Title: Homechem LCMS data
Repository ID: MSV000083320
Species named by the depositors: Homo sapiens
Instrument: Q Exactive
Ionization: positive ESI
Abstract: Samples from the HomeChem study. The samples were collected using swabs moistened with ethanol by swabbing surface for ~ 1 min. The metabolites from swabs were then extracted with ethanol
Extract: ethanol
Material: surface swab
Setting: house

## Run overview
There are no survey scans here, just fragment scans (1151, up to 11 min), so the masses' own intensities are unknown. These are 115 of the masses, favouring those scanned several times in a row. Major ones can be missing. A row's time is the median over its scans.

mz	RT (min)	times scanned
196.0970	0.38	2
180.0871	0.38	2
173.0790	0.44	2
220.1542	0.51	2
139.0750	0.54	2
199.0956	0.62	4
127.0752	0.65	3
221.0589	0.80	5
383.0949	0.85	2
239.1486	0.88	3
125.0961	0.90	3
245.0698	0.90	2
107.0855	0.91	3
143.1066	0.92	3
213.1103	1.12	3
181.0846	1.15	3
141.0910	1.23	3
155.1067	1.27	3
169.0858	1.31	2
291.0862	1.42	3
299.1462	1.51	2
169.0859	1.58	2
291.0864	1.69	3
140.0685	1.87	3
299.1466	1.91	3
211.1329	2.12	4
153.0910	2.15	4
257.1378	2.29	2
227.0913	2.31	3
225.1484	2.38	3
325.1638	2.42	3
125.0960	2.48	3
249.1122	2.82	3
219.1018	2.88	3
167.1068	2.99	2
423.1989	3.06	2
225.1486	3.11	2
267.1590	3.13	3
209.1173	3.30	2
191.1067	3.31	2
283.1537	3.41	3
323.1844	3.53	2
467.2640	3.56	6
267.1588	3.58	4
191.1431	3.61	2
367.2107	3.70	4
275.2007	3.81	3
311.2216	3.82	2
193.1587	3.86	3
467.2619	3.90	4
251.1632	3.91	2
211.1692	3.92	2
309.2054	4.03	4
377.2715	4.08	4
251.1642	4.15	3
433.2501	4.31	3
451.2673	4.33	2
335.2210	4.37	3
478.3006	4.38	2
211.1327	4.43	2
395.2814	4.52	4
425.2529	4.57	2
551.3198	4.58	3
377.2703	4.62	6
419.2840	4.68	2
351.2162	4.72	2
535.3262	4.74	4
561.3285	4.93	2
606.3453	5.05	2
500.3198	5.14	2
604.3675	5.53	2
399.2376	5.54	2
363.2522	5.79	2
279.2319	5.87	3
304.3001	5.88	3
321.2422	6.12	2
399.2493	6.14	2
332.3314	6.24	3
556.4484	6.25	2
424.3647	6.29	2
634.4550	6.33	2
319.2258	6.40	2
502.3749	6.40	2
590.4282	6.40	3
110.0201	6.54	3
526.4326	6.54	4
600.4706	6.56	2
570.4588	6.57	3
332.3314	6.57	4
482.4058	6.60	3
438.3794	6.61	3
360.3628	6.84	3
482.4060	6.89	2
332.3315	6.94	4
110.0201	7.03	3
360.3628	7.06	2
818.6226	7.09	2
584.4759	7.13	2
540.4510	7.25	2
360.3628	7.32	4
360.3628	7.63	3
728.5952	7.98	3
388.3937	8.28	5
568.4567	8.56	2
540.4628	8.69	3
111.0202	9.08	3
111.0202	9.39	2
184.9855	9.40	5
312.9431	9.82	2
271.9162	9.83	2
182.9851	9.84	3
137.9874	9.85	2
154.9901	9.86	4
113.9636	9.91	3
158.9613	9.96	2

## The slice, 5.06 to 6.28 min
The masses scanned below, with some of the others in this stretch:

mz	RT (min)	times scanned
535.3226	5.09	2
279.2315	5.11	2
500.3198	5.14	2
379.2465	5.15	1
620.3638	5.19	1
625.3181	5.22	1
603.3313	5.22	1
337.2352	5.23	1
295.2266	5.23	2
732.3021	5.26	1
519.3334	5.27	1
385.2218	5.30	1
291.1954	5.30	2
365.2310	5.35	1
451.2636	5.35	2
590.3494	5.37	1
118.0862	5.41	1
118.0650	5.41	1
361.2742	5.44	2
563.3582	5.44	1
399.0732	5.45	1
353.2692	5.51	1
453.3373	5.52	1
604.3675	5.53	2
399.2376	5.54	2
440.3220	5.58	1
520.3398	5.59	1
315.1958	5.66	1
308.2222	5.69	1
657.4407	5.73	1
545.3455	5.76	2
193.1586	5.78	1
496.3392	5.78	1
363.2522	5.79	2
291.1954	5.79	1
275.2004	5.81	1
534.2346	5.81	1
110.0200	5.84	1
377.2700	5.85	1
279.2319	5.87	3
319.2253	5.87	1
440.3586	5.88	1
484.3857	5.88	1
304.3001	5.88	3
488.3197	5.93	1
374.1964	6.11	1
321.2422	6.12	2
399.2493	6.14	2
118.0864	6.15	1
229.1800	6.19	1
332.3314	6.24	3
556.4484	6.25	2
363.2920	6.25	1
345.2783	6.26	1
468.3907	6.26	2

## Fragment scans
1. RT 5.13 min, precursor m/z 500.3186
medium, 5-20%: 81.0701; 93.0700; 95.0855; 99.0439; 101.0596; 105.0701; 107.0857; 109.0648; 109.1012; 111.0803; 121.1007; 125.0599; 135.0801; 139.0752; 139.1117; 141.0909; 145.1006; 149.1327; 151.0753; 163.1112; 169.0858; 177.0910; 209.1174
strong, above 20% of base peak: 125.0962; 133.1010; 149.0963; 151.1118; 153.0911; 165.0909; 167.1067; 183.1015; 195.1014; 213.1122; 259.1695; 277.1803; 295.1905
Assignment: Low-mass fragments fit 151.1118 C10H15O+, 149.1327 C11H17+, 149.0963 C10H13O+, 145.1006 C11H13+, 139.1117 C9H15O+, 133.1010 C10H13+, 125.0962 C8H13O+, 125.0599 C7H9O2+, 121.1007 C9H13+, 109.1012 C8H13+, 109.0648 C7H9O+, 107.0857 C8H11+, 105.0701 C8H9+, 95.0855 C7H11+, 93.0700 C7H9+, 81.0701 C6H9+.

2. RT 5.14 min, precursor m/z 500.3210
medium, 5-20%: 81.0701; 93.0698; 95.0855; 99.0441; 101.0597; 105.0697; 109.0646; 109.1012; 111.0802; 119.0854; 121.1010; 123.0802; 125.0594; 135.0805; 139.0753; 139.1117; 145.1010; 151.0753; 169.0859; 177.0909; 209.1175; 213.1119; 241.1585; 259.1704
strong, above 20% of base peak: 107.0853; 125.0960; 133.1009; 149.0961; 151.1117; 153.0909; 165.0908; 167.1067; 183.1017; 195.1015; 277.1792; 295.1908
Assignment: Ion C26H46NO8+, likely [M+NH4]+ of C26H42O8; structure open. A better scan would help confirm this.
Assigned peaks: 81.0701 C6H9+; 93.0698 C7H9+; 95.0855 C7H11+; 99.0441 C5H7O2+; 101.0597 C5H9O2+; 105.0697 C8H9+; 107.0853 C8H11+; 109.0646 C7H9O+; 109.1012 C8H13+; 111.0802 C7H11O+; 119.0854 C9H11+; 121.1010 C9H13+; 123.0802 C8H11O+; 125.0594 C7H9O2+; 125.0960 C8H13O+; 133.1009 C10H13+; 135.0805 C9H11O+; 139.0753 C8H11O2+; 139.1117 C9H15O+; 145.1010 C11H13+; 149.0961 C10H13O+; 151.0753 C9H11O2+; 151.1117 C10H15O+; 153.0909 C9H13O2+; 165.0908 C10H13O2+; 167.1067 C10H15O2+; 169.0859 C9H13O3+; 177.0909 C11H13O2+; 183.1017 C10H15O3+; 195.1015 C11H15O3+; 209.1175 C12H17O3+; 213.1119 C11H17O4+; 241.1585 C17H21O+; 259.1704 C17H23O2+; 277.1792 C17H25O3+; 295.1908 C17H27O4+

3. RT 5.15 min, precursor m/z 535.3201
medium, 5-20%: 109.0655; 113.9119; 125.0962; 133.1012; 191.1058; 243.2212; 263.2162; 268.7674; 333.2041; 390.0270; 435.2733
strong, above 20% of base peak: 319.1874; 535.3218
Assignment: Low-mass fragments fit 133.1012 C10H13+, 125.0962 C8H13O+, 109.0655 C7H9O+.

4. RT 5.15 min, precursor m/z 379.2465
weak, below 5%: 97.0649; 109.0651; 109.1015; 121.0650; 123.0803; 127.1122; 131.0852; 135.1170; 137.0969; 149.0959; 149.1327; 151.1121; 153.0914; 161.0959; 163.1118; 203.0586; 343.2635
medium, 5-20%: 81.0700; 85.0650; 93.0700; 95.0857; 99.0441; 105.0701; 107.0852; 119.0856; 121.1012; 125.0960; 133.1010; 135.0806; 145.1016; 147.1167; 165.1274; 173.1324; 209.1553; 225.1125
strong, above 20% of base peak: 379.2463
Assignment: Ion C22H35O5+, likely [M+H]+ of C22H34O5; structure open. A better scan would help confirm this.
Assigned peaks: 81.0700 C6H9+; 85.0650 C5H9O+; 93.0700 C7H9+; 95.0857 C7H11+; 97.0649 C6H9O+; 99.0441 C5H7O2+; 105.0701 C8H9+; 107.0852 C8H11+; 109.0651 C7H9O+; 109.1015 C8H13+; 119.0856 C9H11+; 121.0650 C8H9O+; 121.1012 C9H13+; 123.0803 C8H11O+; 125.0960 C8H13O+; 127.1122 C8H15O+; 131.0852 C10H11+; 133.1010 C10H13+; 135.0806 C9H11O+; 135.1170 C10H15+; 137.0969 C9H13O+; 145.1016 C11H13+; 147.1167 C11H15+; 149.0959 C10H13O+; 149.1327 C11H17+; 151.1121 C10H15O+; 153.0914 C9H13O2+; 161.0959 C11H13O+; 163.1118 C11H15O+; 165.1274 C11H17O+; 173.1324 C13H17+; 225.1125 C12H17O4+ (loss of C10H18O); 379.2463 precursor

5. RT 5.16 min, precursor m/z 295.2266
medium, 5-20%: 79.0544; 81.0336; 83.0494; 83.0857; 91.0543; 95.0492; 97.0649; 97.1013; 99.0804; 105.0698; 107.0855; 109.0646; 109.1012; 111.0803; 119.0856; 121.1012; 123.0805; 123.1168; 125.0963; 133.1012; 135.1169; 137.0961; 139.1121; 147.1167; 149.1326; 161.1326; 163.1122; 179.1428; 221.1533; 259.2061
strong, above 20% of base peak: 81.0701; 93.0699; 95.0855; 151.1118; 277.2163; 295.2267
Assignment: Ion C18H31O3+, likely [M+H]+ of C18H30O3; structure open. Class: Fatty Acyls.
Assigned peaks: 79.0544 C6H7+; 81.0336 C5H5O+; 81.0701 C6H9+; 83.0494 C5H7O+; 83.0857 C6H11+; 91.0543 C7H7+; 93.0699 C7H9+; 95.0492 C6H7O+; 95.0855 C7H11+; 97.0649 C6H9O+ (loss of C12H22O2); 97.1013 C7H13+ (loss of C11H18O3); 99.0804 C6H11O+ (loss of C12H20O2); 105.0698 C8H9+ (loss of C10H22O3); 107.0855 C8H11+ (loss of C10H20O3); 109.0646 C7H9O+ (loss of C11H22O2); 109.1012 C8H13+ (loss of C10H18O3); 111.0803 C7H11O+ (loss of C11H20O2); 119.0856 C9H11+ (loss of C9H20O3); 121.1012 C9H13+ (loss of C9H18O3); 123.0805 C8H11O+ (loss of C10H20O2); 123.1168 C9H15+ (loss of C9H16O3); 125.0963 C8H13O+ (loss of C10H18O2); 133.1012 C10H13+ (loss of C8H18O3); 135.1169 C10H15+ (loss of C8H16O3); 137.0961 C9H13O+ (loss of C9H18O2); 139.1121 C9H15O+ (loss of C9H16O2); 147.1167 C11H15+ (loss of C7H16O3); 149.1326 C11H17+ (loss of C7H14O3); 151.1118 C10H15O+ (loss of C8H16O2); 161.1326 C12H17+ (loss of C6H14O3); 163.1122 C11H15O+ (loss of C7H16O2); 179.1428 C12H19O+ (loss of C6H12O2); 221.1533 C14H21O2+ (loss of C4H10O); 259.2061 C18H27O+ (loss of 2 H2O); 277.2163 C18H29O2+ (loss of H2O); 295.2267 precursor

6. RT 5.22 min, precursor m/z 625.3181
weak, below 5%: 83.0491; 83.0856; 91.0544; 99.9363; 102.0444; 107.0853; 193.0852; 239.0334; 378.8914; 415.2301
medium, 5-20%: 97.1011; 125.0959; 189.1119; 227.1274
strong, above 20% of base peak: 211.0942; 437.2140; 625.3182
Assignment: Tentative composition C30H50NaO12+.
Assigned peaks: 83.0856 C6H11+; 91.0544 C7H7+; 97.1011 C7H13+; 107.0853 C8H11+; 125.0959 C8H13O+; 189.1119 C9H17O4+; 193.0852 C11H13O3+; 211.0942 C9H16NaO4+; 227.1274 C12H19O4+; 415.2301 C19H36NaO8+; 437.2140 C21H34NaO8+ (loss of C9H16O4); 625.3182 precursor

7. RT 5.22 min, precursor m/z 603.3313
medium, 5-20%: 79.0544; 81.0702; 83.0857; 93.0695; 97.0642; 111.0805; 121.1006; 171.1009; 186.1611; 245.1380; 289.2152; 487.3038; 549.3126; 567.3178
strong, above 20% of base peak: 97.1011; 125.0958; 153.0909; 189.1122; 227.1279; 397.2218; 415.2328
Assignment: Low-mass fragments fit 121.1006 C9H13+, 111.0805 C7H11O+, 97.1011 C7H13+, 93.0695 C7H9+, 83.0857 C6H11+, 81.0702 C6H9+, 79.0544 C6H7+. Ranked ion formulas (unconfirmed): C30H52O10P+ 0.08.

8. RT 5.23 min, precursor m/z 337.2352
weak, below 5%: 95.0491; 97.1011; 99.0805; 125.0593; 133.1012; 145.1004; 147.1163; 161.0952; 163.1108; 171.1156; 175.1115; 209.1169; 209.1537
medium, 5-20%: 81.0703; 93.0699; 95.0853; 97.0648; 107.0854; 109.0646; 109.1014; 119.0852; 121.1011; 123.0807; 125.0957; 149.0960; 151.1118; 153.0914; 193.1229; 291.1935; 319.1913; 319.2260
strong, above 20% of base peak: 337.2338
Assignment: Tentative composition C18H34NaO4+.
Assigned peaks: 81.0703 C6H9+; 93.0699 C7H9+; 95.0491 C6H7O+; 95.0853 C7H11+; 97.0648 C6H9O+; 97.1011 C7H13+; 99.0805 C6H11O+; 107.0854 C8H11+; 109.0646 C7H9O+; 109.1014 C8H13+; 119.0852 C9H11+; 121.1011 C9H13+; 123.0807 C8H11O+; 125.0593 C7H9O2+; 125.0957 C8H13O+; 133.1012 C10H13+; 145.1004 C11H13+; 147.1163 C11H15+; 149.0960 C10H13O+; 151.1118 C10H15O+; 153.0914 C9H13O2+; 161.0952 C11H13O+; 163.1108 C11H15O+; 175.1115 C12H15O+; 209.1537 C13H21O2+; 291.1935 C16H28NaO3+ (loss of C2H6O); 319.2260 C18H32NaO3+ (loss of H2O); 337.2338 precursor

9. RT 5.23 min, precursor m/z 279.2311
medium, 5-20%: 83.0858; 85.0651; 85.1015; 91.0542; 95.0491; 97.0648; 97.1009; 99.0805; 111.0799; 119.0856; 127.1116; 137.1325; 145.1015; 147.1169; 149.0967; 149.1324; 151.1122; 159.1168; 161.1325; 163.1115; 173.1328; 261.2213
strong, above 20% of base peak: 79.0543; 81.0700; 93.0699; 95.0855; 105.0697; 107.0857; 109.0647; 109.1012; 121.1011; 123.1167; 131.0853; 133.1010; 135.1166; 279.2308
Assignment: Likely the lipid FA 18:3 (C18H30O2, [M+H]+).
Assigned peaks: 79.0543 C6H7+; 81.0700 C6H9+ (loss of C12H22O2); 83.0858 C6H11+ (loss of C12H20O2); 85.0651 C5H9O+ (loss of C13H22O); 85.1015 C6H13+ (loss of C12H18O2); 91.0542 C7H7+ (loss of C11H24O2); 93.0699 C7H9+ (loss of C11H22O2); 95.0491 C6H7O+ (loss of C12H24O); 95.0855 C7H11+ (loss of C11H20O2); 97.0648 C6H9O+ (loss of C12H22O); 97.1009 C7H13+ (loss of C11H18O2); 99.0805 C6H11O+ (loss of C12H20O); 105.0697 C8H9+ (loss of C10H22O2); 107.0857 C8H11+ (loss of C10H20O2); 109.0647 C7H9O+ (loss of C11H22O); 109.1012 C8H13+ (loss of C10H18O2); 111.0799 C7H11O+ (loss of C11H20O); 119.0856 C9H11+ (loss of C9H20O2); 121.1011 C9H13+ (loss of C9H18O2); 123.1167 C9H15+ (loss of C9H16O2); 127.1116 C8H15O+ (loss of C10H16O); 131.0853 C10H11+; 133.1010 C10H13+ (loss of C8H18O2); 135.1166 C10H15+ (loss of C8H16O2); 137.1325 C10H17+ (loss of C8H14O2); 145.1015 C11H13+; 147.1169 C11H15+ (loss of C7H16O2); 149.0967 C10H13O+ (loss of C8H18O); 149.1324 C11H17+ (loss of C7H14O2); 151.1122 C10H15O+ (loss of C8H16O); 161.1325 C12H17+ (loss of C6H14O2); 163.1115 C11H15O+ (loss of C7H16O); 261.2213 C18H29O+ (loss of H2O); 279.2308 precursor

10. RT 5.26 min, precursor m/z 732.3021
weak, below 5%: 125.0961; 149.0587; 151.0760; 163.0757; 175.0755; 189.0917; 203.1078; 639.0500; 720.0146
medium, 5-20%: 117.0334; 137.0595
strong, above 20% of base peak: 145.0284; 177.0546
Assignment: [M+NH4]+ of C40H42O12; best candidate, uncertain: COc1cc(C=CC(=O)OCC(Cc2ccc(O)c(OC)c2)C(COC(=O)C=Cc2ccc(O)c(OC)c2)Cc2ccc(O)c(OC)c2)ccc1O. Class: Dibenzylbutane lignans.
Chance of each structure for C40H42O12 [M+NH4]+: COc1cc(C=CC(=O)OCC(Cc2ccc(O)c(OC)c2)C(COC(=O)C=Cc2ccc(O)c(OC)c2)Cc2ccc(O)c(OC)c2)ccc1O, p=65%; COc1ccc(C=CC(=O)OCC(Cc2ccc(O)c(OC)c2)C(COC(=O)C=Cc2ccc(O)c(OC)c2)Cc2ccc(O)c(OC)c2)cc1O, p=7%; something else, p=28%
Assigned peaks: 117.0334 C8H5O+; 137.0595 C8H9O2+; 145.0284 C9H5O2+; 177.0546 C10H9O3+

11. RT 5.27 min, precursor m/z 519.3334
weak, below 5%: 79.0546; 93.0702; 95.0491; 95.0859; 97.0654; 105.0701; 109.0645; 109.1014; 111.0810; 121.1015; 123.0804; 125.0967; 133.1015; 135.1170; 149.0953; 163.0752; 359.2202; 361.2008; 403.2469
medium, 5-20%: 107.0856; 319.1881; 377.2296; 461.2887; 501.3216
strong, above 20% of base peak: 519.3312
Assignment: Tentative composition C30H47O7+. A better scan would help confirm this.
Chance of each structure for C30H46O7 [M+H]+: Cucurbitacin F, CC(C)(O)C=CC(=O)C(C)(O)C1C(O)CC2(C)C3CC=C4C(CC(O)C(O)C4(C)C)C3(C)C(=O)CC12C, p=12%; Cucurbitacin R, CC(C)(O)CCC(=O)C(C)(O)C1C(O)CC2(C)C3CC=C4C(CC(O)C(=O)C4(C)C)C3(C)C(=O)CC12C, p=4%; something else, p=84%
Assigned peaks: 79.0546 C6H7+; 93.0702 C7H9+; 95.0491 C6H7O+; 95.0859 C7H11+; 97.0654 C6H9O+; 105.0701 C8H9+; 107.0856 C8H11+; 109.0645 C7H9O+; 109.1014 C8H13+; 111.0810 C7H11O+; 121.1015 C9H13+; 123.0804 C8H11O+; 125.0967 C8H13O+; 133.1015 C10H13+; 135.1170 C10H15+; 149.0953 C10H13O+; 163.0752 C10H11O2+; 359.2202 C22H31O4+ (loss of C8H16O3); 361.2008 C21H29O5+ (loss of C9H18O2); 403.2469 C24H35O5+ (loss of C6H12O2); 461.2887 C27H41O6+ (loss of C3H6O); 501.3216 C30H45O6+ (loss of H2O); 519.3312 precursor

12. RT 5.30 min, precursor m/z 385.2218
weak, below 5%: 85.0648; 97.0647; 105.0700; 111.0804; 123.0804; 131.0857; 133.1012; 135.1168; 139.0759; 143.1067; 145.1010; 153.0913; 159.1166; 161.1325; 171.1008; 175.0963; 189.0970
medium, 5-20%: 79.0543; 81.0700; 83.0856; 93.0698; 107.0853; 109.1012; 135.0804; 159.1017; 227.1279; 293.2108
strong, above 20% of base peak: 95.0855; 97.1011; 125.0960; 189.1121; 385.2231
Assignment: Ranked ion formulas (unconfirmed): C20H33O7+ 0.85. Assuming C20H33O7+: assigned ions: 293.2108 C18H29O3+, 227.1279 C12H19O4+, 189.1121 C9H17O4+, 159.1017 C8H15O3+, 145.1010 C11H13+, 135.0804 C9H11O+, 125.0960 C8H13O+, 123.0804 C8H11O+, 111.0804 C7H11O+, 109.1012 C8H13+, 107.0853 C8H11+, 105.0700 C8H9+, 97.1011 C7H13+, 95.0855 C7H11+, 93.0698 C7H9+, 83.0856 C6H11+, 81.0700 C6H9+, 79.0543 C6H7+.

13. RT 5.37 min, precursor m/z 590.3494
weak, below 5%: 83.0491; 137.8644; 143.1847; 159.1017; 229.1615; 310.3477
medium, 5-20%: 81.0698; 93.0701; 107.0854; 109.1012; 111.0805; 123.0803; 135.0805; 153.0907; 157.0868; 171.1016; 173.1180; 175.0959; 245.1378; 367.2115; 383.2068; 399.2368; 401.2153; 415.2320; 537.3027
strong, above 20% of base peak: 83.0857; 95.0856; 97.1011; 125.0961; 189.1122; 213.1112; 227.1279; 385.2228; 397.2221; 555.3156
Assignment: Low-mass fragments fit 173.1180 C9H17O3+, 171.1016 C9H15O3+, 135.0805 C9H11O+, 125.0961 C8H13O+, 111.0805 C7H11O+, 109.1012 C8H13+, 107.0854 C8H11+, 97.1011 C7H13+, 95.0856 C7H11+, 93.0701 C7H9+, 83.0857 C6H11+, 81.0698 C6H9+.

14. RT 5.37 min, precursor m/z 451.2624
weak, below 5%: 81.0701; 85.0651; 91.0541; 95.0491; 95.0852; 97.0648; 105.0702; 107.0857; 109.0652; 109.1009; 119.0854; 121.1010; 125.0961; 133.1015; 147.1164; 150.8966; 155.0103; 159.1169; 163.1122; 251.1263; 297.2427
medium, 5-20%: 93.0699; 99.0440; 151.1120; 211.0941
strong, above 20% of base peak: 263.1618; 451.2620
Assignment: Low-mass fragments fit 151.1120 C10H15O+, 99.0440 C5H7O2+, 93.0699 C7H9+.

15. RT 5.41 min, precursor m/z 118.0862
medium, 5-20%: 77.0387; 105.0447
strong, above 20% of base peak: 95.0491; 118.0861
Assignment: Tentative composition C5H12NO2+.

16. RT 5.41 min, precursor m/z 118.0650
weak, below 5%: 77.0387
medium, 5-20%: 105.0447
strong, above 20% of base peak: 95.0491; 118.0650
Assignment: Tentative composition C8H8N+.

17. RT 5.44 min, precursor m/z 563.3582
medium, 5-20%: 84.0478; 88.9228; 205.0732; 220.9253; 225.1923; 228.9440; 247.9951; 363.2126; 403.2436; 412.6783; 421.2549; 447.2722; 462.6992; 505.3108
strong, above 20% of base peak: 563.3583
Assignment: Tentative composition C30H52NaO8+. A better scan would help confirm this.

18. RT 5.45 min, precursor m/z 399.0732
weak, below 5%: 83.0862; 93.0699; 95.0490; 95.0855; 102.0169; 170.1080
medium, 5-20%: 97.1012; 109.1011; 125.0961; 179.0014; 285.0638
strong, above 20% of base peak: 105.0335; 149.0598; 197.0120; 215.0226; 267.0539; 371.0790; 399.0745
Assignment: Losses from the precursor: CO to 371.0790. Low-mass fragments fit 125.0961 C8H13O+, 109.1011 C8H13+, 97.1012 C7H13+. Ranked ion formulas (unconfirmed): C17H19O9S+ 0.45.

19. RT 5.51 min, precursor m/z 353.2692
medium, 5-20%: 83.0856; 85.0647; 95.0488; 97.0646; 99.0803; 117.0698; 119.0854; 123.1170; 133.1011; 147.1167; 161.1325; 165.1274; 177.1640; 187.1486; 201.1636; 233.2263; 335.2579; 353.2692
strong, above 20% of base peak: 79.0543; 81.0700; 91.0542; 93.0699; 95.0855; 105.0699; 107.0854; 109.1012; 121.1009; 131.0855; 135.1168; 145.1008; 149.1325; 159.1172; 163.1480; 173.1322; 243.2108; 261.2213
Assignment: Tentatively the lipid MG 18:3 (C21H36O4, [M+H]+).
Assigned peaks: 79.0543 C6H7+; 81.0700 C6H9+; 83.0856 C6H11+; 85.0647 C5H9O+; 91.0542 C7H7+; 93.0699 C7H9+; 95.0488 C6H7O+; 95.0855 C7H11+; 97.0646 C6H9O+; 99.0803 C6H11O+; 105.0699 C8H9+; 107.0854 C8H11+; 109.1012 C8H13+; 117.0698 C9H9+; 119.0854 C9H11+; 121.1009 C9H13+; 123.1170 C9H15+; 131.0855 C10H11+; 133.1011 C10H13+; 135.1168 C10H15+; 145.1008 C11H13+; 147.1167 C11H15+; 149.1325 C11H17+; 159.1172 C12H15+; 161.1325 C12H17+ (loss of C9H20O4); 163.1480 C12H19+ (loss of C9H18O4); 165.1274 C11H17O+ (loss of C10H20O3); 173.1322 C13H17+; 177.1640 C13H21+ (loss of C8H16O4); 187.1486 C14H19+; 233.2263 C17H29+ (loss of C4H8O4); 243.2108 C18H27+; 261.2213 C18H29O+ (loss of C3H8O3); 335.2579 C21H35O3+ (loss of H2O); 353.2692 precursor

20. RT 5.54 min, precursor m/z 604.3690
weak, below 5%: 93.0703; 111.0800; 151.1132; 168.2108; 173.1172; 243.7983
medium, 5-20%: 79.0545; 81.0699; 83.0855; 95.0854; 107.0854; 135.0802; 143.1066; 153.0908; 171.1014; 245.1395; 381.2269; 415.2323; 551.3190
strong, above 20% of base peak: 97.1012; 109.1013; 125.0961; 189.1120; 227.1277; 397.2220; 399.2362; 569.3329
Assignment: Tentative composition C30H54NO11+.
Assigned peaks: 79.0545 C6H7+; 81.0699 C6H9+; 83.0855 C6H11+; 93.0703 C7H9+; 95.0854 C7H11+; 97.1012 C7H13+; 107.0854 C8H11+; 109.1013 C8H13+; 111.0800 C7H11O+; 125.0961 C8H13O+; 135.0802 C9H11O+; 143.1066 C8H15O2+; 153.0908 C9H13O2+; 171.1014 C9H15O3+; 173.1172 C9H17O3+; 189.1120 C9H17O4+; 227.1277 C12H19O4+; 245.1395 C12H21O5+; 381.2269 C21H33O6+; 397.2220 C21H33O7+; 399.2362 C21H35O7+; 415.2323 C21H35O8+ (loss of C9H19NO3); 551.3190 C30H47O9+ (loss of 2 H2O + NH3); 569.3329 C30H49O10+ (loss of H2O + NH3)

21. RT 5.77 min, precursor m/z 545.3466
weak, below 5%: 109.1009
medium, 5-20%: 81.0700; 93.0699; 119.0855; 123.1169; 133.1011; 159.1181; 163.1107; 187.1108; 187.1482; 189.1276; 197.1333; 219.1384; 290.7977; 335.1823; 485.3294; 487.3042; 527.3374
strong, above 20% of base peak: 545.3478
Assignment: Tentative composition C32H49O7+.
Chance of each structure for C32H48O7 [M+H]+: COC(=O)C=C1CC2CC(=O)OC(C=CC=CCCCCO)C(C)C=CC(C)CC3CCCC(CC(C1)O2)O3, p=9%; CC1(C(=O)O)CCC2(C)CCC3(C)C(=CC(=O)C4C5(C)CCC(O)C(C)(COCC(=O)O)C5CCC43C)C2C1, p=5%; something else, p=86%
Assigned peaks: 81.0700 C6H9+; 93.0699 C7H9+; 109.1009 C8H13+; 119.0855 C9H11+; 123.1169 C9H15+; 133.1011 C10H13+; 187.1108 C13H15O+; 187.1482 C14H19+; 189.1276 C13H17O+; 197.1333 C15H17+; 219.1384 C14H19O2+; 487.3042 C29H43O6+ (loss of C3H6O); 527.3374 C32H47O6+ (loss of H2O); 545.3478 precursor

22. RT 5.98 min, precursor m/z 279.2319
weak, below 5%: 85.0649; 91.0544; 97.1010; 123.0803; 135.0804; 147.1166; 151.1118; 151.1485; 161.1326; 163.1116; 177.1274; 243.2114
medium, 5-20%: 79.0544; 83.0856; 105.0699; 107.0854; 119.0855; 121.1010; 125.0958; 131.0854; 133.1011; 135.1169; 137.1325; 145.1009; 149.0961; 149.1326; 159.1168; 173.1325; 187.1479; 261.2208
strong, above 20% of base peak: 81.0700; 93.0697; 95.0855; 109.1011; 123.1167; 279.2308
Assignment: Likely the lipid FA 18:3 (C18H30O2, [M+H]+).
Assigned peaks: 79.0544 C6H7+; 81.0700 C6H9+ (loss of C12H22O2); 83.0856 C6H11+ (loss of C12H20O2); 85.0649 C5H9O+ (loss of C13H22O); 93.0697 C7H9+ (loss of C11H22O2); 95.0855 C7H11+ (loss of C11H20O2); 97.1010 C7H13+ (loss of C11H18O2); 105.0699 C8H9+ (loss of C10H22O2); 107.0854 C8H11+ (loss of C10H20O2); 109.1011 C8H13+ (loss of C10H18O2); 119.0855 C9H11+ (loss of C9H20O2); 121.1010 C9H13+ (loss of C9H18O2); 123.0803 C8H11O+ (loss of C10H20O); 123.1167 C9H15+ (loss of C9H16O2); 125.0958 C8H13O+ (loss of C10H18O); 131.0854 C10H11+; 133.1011 C10H13+ (loss of C8H18O2); 135.0804 C9H11O+ (loss of C9H20O); 135.1169 C10H15+ (loss of C8H16O2); 137.1325 C10H17+ (loss of C8H14O2); 145.1009 C11H13+; 149.0961 C10H13O+ (loss of C8H18O); 149.1326 C11H17+ (loss of C7H14O2); 151.1118 C10H15O+ (loss of C8H16O); 161.1326 C12H17+ (loss of C6H14O2); 177.1274 C12H17O+ (loss of C6H14O); 261.2208 C18H29O+ (loss of H2O); 279.2308 precursor

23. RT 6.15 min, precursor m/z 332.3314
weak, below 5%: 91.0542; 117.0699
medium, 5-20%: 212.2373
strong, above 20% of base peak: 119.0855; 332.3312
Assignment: Likely dodecyl-[(4-ethylphenyl)methyl]-dimethylazanium, CCCCCCCCCCCC[N+](C)(C)Cc1ccc(CC)cc1 or a close isomer (C23H42N, [M]+).
Assigned peaks: 91.0542 C7H7+; 119.0855 C9H11+; 212.2373 C14H30N+ (loss of C9H12); 332.3312 precursor

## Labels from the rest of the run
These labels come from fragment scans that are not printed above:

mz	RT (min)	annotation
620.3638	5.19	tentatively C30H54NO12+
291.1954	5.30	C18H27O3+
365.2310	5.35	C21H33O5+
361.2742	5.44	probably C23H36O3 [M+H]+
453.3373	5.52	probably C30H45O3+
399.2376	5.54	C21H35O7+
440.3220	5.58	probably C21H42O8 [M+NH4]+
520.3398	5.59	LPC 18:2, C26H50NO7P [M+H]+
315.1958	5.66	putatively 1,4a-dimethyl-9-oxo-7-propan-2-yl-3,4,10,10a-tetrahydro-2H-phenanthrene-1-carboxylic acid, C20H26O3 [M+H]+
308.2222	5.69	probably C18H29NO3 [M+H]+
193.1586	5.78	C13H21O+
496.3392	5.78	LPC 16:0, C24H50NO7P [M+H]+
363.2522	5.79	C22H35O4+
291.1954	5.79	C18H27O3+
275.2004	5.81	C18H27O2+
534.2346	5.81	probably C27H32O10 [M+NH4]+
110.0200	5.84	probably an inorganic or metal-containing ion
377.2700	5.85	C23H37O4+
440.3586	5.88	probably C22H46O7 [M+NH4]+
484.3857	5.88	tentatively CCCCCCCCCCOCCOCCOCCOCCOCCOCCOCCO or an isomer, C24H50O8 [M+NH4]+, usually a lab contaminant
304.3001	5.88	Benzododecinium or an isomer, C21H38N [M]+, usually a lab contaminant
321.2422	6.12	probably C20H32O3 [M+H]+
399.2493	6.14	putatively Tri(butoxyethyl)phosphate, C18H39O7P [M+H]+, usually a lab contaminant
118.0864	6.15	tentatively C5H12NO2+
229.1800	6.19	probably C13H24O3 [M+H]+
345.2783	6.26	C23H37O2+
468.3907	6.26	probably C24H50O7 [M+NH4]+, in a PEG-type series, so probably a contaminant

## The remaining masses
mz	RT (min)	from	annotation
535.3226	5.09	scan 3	unknown
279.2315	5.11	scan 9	likely FA 18:3, C18H30O2 [M+H]+
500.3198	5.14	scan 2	probably C26H42O8 [M+NH4]+
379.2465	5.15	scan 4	probably C22H34O5 [M+H]+
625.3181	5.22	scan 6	tentatively C30H50NaO12+
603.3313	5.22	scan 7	unknown
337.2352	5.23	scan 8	tentatively C18H34NaO4+
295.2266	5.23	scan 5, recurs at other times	probably C18H30O3 [M+H]+ (perhaps background, or a peak's tail)
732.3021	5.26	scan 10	tentatively COc1cc(C=CC(=O)OCC(Cc2ccc(O)c(OC)c2)C(COC(=O)C=Cc2ccc(O)c(OC)c2)Cc2ccc(O)c(OC)c2)ccc1O, C40H42O12 [M+NH4]+
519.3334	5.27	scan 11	tentatively C30H47O7+
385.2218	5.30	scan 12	unknown
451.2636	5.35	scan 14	unknown
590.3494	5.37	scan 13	unknown
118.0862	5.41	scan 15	tentatively C5H12NO2+
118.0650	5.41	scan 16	tentatively C8H8N+
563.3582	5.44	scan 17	tentatively C30H52NaO8+
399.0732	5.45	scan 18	unknown
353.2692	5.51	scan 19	tentatively MG 18:3, C21H36O4 [M+H]+
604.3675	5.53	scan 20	tentatively C30H54NO11+
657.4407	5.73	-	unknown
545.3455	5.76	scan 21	tentatively C32H49O7+
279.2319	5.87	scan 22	likely FA 18:3, C18H30O2 [M+H]+
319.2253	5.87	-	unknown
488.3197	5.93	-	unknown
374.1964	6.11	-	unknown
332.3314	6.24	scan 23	likely dodecyl-[(4-ethylphenyl)methyl]-dimethylazanium or an isomer, C23H42N [M]+, usually a lab contaminant
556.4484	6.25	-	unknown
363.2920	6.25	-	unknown